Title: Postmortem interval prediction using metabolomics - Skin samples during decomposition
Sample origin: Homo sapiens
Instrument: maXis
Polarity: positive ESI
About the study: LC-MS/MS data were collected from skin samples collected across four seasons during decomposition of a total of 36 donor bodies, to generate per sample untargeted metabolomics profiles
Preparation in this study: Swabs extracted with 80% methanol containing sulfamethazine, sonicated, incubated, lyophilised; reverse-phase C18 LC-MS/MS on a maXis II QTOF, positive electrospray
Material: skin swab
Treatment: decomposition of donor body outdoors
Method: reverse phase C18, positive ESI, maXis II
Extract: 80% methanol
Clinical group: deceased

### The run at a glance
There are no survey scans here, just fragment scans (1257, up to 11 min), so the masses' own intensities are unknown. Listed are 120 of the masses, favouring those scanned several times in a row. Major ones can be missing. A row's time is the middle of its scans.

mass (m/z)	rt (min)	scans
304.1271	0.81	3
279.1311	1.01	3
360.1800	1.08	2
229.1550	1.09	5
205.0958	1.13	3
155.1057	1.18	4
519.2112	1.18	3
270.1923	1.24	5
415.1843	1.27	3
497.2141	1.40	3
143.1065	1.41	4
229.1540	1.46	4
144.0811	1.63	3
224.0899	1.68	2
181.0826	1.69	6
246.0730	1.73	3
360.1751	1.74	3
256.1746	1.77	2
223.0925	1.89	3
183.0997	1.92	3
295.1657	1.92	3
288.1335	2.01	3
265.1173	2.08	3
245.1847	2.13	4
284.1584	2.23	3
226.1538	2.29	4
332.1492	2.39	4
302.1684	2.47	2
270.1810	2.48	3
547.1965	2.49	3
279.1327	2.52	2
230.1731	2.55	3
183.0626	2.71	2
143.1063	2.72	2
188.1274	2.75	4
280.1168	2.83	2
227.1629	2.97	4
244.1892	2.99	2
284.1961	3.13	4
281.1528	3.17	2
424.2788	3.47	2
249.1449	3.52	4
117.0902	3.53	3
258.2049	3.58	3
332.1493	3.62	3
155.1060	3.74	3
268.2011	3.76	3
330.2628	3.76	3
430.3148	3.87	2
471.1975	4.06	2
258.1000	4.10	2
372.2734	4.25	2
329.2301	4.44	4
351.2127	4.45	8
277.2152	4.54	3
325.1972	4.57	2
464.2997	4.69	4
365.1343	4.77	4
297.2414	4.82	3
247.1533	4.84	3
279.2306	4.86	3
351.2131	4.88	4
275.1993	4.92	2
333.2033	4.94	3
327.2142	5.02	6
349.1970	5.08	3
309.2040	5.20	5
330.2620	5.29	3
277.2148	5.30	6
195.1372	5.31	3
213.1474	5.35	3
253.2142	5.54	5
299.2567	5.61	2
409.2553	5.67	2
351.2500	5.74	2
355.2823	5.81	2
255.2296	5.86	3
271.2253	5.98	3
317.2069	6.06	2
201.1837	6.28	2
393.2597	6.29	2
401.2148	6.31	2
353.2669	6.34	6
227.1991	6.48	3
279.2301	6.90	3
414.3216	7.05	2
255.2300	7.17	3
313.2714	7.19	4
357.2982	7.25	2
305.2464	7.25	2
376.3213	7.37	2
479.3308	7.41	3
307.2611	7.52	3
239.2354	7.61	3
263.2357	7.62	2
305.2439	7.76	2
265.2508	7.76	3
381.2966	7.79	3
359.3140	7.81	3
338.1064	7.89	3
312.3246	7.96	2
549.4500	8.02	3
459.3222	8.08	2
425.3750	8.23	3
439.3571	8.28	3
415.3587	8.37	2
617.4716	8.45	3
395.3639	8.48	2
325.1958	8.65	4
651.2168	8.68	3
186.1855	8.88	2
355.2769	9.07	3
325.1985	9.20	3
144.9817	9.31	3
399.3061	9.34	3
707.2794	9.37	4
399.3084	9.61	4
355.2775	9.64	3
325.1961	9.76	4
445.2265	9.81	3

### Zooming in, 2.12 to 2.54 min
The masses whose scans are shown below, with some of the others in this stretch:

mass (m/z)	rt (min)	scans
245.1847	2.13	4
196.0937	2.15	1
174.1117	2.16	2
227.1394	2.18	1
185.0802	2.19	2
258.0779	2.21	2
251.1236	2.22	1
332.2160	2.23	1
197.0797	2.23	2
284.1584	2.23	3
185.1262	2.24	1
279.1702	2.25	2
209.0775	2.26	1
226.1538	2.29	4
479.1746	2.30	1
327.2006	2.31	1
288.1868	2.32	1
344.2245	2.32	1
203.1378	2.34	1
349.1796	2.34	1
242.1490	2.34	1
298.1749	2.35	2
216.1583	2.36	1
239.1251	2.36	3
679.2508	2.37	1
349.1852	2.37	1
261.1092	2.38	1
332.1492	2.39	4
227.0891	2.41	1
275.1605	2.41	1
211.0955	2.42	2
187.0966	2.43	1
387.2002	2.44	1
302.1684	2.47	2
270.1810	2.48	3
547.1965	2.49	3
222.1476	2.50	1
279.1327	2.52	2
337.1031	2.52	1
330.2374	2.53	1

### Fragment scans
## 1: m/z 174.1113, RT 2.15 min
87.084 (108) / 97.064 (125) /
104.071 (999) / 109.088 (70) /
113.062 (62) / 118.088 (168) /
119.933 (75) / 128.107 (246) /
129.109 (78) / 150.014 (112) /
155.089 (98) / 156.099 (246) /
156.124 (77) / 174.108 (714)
Neutral losses: CH2O2 to 128.107. Candidate ion formulas, none certain: C8H16NO3+, score 0.91. Top candidate: [M+H]+ of C8H15NO3. If C8H16NO3+: peaks explained: 128.107 C7H14NO+, 118.088 C5H12NO2+, 104.071 C4H10NO2+, 97.064 C6H9O+.

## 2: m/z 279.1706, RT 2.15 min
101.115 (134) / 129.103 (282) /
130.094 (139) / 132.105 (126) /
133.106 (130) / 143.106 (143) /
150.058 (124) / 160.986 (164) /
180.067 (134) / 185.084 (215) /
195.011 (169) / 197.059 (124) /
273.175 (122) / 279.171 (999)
Tentative composition C15H23N2O3+. A better scan would help confirm this.

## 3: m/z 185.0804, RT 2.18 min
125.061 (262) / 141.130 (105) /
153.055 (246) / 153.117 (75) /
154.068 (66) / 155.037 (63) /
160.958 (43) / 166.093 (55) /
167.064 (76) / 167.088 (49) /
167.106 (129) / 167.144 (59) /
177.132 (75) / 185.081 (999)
Ion C9H13O4+, likely [M+H]+ of C9H12O4; structure open.

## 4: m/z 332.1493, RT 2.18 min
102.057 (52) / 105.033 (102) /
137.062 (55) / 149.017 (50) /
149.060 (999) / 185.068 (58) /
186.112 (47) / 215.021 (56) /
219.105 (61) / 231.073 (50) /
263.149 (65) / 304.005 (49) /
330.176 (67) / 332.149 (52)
Tentative composition C18H22NO5+.
Peak formulas, by exact mass:
- 105.033: C7H5O+
- 149.060: C9H9O2+
- 186.112: C9H16NO3+
- 332.149: C18H22NO5+ (precursor)

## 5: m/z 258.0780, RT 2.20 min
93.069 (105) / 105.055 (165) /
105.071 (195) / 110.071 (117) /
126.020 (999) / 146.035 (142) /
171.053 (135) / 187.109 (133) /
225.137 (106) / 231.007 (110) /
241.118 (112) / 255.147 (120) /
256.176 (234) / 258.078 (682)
By mass alone: 105.055 C4H9O3+. Candidate ion formulas, none certain: C11H16NO4S+, score 0.18; C14H12NO4+, score 0.13.

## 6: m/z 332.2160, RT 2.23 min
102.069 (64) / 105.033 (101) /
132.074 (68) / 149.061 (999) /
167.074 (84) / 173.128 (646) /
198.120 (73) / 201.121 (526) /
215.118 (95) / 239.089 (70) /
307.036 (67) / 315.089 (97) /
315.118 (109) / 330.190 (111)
Tentative composition C15H30N3O5+. The call may need more than this one scan.
Peak formulas, by exact mass:
- 105.033: C7H5O+
- 149.061: C9H9O2+
- 173.128: C8H17N2O2+
- 201.121: C9H17N2O3+
- 215.118: C13H15N2O+

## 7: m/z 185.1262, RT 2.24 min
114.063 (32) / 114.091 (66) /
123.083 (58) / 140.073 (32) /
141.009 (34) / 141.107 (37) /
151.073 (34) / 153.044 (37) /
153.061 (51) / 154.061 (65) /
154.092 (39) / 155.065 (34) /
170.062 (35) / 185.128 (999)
No confident match or formula.

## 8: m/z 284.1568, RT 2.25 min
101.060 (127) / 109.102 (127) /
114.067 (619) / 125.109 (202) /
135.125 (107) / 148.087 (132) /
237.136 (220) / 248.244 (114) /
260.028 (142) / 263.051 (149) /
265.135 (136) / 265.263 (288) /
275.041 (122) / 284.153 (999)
By mass alone: 125.109 C7H13N2+.

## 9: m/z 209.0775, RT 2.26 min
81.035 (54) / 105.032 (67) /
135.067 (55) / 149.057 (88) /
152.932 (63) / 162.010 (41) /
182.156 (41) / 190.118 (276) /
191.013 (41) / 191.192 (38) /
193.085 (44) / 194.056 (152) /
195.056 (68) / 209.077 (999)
Tentative composition C9H14NaO4+. A better scan would help confirm this.

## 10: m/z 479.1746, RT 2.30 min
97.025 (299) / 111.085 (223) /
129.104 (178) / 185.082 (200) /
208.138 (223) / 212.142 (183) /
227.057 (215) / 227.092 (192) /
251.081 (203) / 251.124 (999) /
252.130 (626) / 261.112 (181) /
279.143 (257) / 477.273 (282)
By mass alone: 129.104 C6H13N2O+. Candidate ion formulas, none certain: C22H23N8O5+, score 0.08.

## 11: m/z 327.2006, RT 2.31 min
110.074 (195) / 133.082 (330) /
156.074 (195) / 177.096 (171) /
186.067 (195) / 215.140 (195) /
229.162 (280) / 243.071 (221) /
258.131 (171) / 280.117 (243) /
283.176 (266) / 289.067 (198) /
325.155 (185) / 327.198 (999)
Tentative composition C14H31O8+. Much of the strong signal is not assigned to this ion.

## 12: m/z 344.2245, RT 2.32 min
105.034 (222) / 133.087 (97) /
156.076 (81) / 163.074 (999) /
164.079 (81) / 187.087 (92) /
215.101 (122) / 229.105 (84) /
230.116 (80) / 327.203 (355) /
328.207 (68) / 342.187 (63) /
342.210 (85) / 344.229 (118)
[M+NH4]+ of C14H30O8, probably heptaethylene glycol, OCCOCCOCCOCCOCCOCCOCCO. A better scan would help confirm this.
Peak formulas, by exact mass:
- 105.034: C7H5O+
- 133.087: C6H13O3+ (piece *CCOCCOCCO)
- 163.074: C10H11O2+
- 327.203: C14H31O8+ loss of NH3
- 344.229: C14H34NO8+ (precursor)
Structure candidates for C14H30O8 [M+NH4]+, most likely first:
- heptaethylene glycol, OCCOCCOCCOCCOCCOCCOCCO, p=0.83
- not listed, p=0.17

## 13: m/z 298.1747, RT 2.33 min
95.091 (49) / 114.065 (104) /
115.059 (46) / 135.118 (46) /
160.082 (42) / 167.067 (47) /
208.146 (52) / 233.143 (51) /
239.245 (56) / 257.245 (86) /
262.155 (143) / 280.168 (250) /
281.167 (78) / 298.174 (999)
Neutral losses: 2 H2O to 262.155. Candidate ion formulas, none certain: C14H24N3O4+, score 0.67. Top candidate: [M+H]+ of C14H23N3O4. If C14H24N3O4+: assigned ions: 280.168 C14H22N3O3+, 262.155 C14H20N3O2+, 135.118 C10H15+, 114.065 C4H8N3O+.

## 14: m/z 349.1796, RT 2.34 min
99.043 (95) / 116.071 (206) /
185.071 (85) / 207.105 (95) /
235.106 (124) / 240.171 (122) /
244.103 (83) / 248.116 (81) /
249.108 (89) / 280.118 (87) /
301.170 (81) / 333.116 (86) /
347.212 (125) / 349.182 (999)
Elutes with scan 12, and together they fit one molecule, C14H30O8, as [M+NH4]+ there and [M+Na]+ here. So this ion is probably C14H30NaO8+.

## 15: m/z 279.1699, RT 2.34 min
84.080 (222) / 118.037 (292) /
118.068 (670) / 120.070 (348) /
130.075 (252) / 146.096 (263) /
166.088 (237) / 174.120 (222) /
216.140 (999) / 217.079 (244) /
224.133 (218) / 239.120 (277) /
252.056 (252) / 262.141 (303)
By mass alone: 84.080 C5H10N+. Often a marker: 84.080 (lysine or pipecolate immonium); isomers are possible.

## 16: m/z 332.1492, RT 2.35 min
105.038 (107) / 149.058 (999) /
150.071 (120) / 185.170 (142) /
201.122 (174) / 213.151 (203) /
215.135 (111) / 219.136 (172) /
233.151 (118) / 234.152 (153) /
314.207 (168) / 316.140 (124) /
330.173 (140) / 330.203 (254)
Tentative composition C18H22NO5+.

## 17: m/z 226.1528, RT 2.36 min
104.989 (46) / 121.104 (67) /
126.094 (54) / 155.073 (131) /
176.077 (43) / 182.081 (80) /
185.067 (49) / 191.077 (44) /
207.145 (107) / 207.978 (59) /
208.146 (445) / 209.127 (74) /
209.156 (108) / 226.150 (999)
Neutral losses: NH3 to 209.127. Candidate ion formulas, none certain: C11H20N3O2+, score 0.52. Top candidate: [M+H]+ of C11H19N3O2. If C11H20N3O2+: assigned product ions: 209.127 C11H17N2O2+, 208.146 C11H18N3O+.

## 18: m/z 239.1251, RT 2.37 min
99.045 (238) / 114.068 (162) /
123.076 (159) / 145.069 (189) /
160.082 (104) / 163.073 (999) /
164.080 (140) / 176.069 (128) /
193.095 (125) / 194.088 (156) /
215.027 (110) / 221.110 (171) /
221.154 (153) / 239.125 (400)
Composition C13H19O4+; not identified further. A better scan would help confirm this. Much of the strong signal is not assigned to this ion.

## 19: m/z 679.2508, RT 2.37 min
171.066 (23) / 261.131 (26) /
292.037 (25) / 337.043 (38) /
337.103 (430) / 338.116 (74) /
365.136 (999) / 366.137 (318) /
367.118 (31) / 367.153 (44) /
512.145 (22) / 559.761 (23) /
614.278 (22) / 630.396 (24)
Tentative composition C35H35N8O5S+. A better scan would help confirm this.
Structure candidates for C35H34N8O5S [M+H]+, most likely first:
- [C-]#[N+]C(=Cc1cc2c(s1)-c1ccc(N(C)CCOC(=O)NCc3ccc(COc4nc(N)nc5nc[nH]c45)cc3)cc1C2(C)C)C(=O)OC, p=0.17
- COC(=O)C(C#N)=Cc1cc2c(s1)-c1ccc(N(C)CCOC(=O)NCc3ccc(COc4nc(N)nc5nc[nH]c45)cc3)cc1C2(C)C, p=0.05
- not listed, p=0.78

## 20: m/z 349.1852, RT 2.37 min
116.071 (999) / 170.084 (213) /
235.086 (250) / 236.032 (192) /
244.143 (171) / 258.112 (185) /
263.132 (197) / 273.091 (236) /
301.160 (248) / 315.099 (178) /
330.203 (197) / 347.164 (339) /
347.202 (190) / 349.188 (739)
Tentative composition C14H30NaO8+. Another ion of the same compound would help confirm this. Much of the strong signal is not assigned to this ion.

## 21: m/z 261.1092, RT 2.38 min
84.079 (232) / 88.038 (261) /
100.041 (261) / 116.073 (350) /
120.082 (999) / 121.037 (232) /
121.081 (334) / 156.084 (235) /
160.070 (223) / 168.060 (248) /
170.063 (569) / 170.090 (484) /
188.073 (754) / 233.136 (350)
By mass alone: 100.041 C4H6NO2+, 88.038 C3H6NO2+.

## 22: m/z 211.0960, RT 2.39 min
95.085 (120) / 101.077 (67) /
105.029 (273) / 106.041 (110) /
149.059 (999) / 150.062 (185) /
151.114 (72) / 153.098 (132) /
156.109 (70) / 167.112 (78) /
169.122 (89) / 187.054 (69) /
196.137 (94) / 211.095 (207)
Tentative composition C11H15O4+.
Peak formulas, by exact mass:
- 95.085: C7H11+
- 149.059: C9H9O2+ loss of C2H6O2
- 211.095: C11H15O4+ (precursor)
Structure candidates for C11H14O4 [M+H]+, most likely first:
- 2-(2-Hydroxyethoxy)ethyl benzoate, O=C(OCCOCCO)c1ccccc1, p=0.20
- not listed, p=0.80

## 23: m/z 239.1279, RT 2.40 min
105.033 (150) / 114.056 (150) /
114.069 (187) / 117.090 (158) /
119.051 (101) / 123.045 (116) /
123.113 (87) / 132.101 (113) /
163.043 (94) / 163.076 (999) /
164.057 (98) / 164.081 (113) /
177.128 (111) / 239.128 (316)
Ion C13H19O4+, likely [M+H]+ of C13H18O4; structure open.
Peak formulas, by exact mass:
- 105.033: C7H5O+
- 117.090: C6H13O2+
- 119.051: C8H7O+
- 123.045: C7H7O2+
- 163.076: C10H11O2+ loss of C3H8O2
- 177.128: C12H17O+ loss of CH2O3
- 239.128: C13H19O4+ (precursor)
Structure candidates for C13H18O4 [M+H]+, most likely first:
- 1-(2-hydroxypropoxy)propan-2-yl benzoate, CC(O)COCC(C)OC(=O)c1ccccc1, p=0.35
- 1-(1-hydroxypropan-2-yloxy)propan-2-yl benzoate, CC(CO)OCC(C)OC(=O)c1ccccc1, p=0.07
- not listed, p=0.58

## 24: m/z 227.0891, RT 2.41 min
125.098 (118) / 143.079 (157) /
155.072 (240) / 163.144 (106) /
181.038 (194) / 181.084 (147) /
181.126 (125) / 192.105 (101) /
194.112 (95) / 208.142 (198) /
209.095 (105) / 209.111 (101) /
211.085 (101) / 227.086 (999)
Neutral losses: CH2O2 to 181.084. By mass alone: 125.098 C8H13O+.

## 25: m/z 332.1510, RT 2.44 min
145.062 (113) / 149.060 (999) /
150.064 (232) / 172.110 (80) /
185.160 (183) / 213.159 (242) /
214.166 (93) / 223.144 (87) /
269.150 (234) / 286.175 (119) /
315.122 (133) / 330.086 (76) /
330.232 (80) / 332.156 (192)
Composition C18H22NO5+; not identified further. A better scan would help confirm this.
Peak formulas, by exact mass:
- 149.060: C9H9O2+
- 315.122: C18H19O5+ loss of NH3

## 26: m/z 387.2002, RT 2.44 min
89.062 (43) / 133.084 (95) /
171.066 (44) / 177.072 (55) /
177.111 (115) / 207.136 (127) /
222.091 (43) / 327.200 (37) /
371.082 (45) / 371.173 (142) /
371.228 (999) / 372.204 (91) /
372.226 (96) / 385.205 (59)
Tentative composition C19H31O8+. A better scan would help confirm this. Much of the strong signal is not assigned to this ion.

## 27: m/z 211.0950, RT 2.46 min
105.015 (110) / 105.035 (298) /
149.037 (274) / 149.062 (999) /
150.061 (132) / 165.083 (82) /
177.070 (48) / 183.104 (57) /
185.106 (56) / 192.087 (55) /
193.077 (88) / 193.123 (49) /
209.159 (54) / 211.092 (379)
Composition C11H15O4+; not identified further. A better scan would help confirm this. Much of the strong signal is not assigned to this ion.

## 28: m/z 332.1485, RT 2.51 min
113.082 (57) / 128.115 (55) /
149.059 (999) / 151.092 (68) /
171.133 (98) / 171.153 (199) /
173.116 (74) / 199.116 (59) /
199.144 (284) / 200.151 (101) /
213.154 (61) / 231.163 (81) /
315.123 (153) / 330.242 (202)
Tentative composition C18H22NO5+.
Peak formulas, by exact mass:
- 149.059: C9H9O2+
- 173.116: C9H17O3+
- 315.123: C18H19O5+ loss of NH3

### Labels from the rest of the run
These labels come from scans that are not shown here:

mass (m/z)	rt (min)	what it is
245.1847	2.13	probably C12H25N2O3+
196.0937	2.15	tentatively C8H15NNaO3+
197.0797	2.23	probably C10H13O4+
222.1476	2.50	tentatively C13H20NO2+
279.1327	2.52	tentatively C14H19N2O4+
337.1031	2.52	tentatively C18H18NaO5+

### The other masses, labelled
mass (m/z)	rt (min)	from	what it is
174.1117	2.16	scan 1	unknown
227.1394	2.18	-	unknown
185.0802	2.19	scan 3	probably C9H12O4 [M+H]+
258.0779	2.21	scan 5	unknown
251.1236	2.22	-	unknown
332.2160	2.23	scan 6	tentatively C15H30N3O5+
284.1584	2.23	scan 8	unknown
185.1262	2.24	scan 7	unknown
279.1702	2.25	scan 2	tentatively C15H23N2O3+
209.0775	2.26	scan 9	tentatively C9H14NaO4+
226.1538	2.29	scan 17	unknown
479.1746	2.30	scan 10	unknown
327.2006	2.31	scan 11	tentatively C14H31O8+ (the spectrum may be mixed)
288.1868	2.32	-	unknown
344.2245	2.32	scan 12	likely heptaethylene glycol, C14H30O8 [M+NH4]+, usually a lab contaminant
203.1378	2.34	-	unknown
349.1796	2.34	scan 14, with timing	probably [M+Na]+ of the molecule that gives 344.2245 (likely heptaethylene glycol), usually a lab contaminant
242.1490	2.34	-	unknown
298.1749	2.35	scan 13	unknown
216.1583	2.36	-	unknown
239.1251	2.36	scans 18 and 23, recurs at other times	probably C13H18O4 [M+H]+ (perhaps background, or a peak's tail)
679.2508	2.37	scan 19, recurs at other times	tentatively C35H35N8O5S+ (perhaps background, or a peak's tail)
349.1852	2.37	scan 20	tentatively C14H30NaO8+ (the spectrum may be mixed)
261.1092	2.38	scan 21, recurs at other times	unknown (perhaps background, or a peak's tail)
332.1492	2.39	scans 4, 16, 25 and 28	tentatively C18H22NO5+
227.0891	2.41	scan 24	unknown
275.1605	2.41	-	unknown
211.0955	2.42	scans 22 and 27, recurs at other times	tentatively C11H15O4+ (perhaps background, or a peak's tail)
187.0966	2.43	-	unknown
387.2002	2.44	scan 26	tentatively C19H31O8+ (the spectrum may be mixed)
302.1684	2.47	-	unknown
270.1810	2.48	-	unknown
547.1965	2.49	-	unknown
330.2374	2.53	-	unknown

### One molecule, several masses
- At 2.32 min, 2 masses probably come from one molecule, likely heptaethylene glycol (C14H30O8), usually a lab contaminant: 344.2245 [M+NH4]+ and 349.1796 [M+Na]+.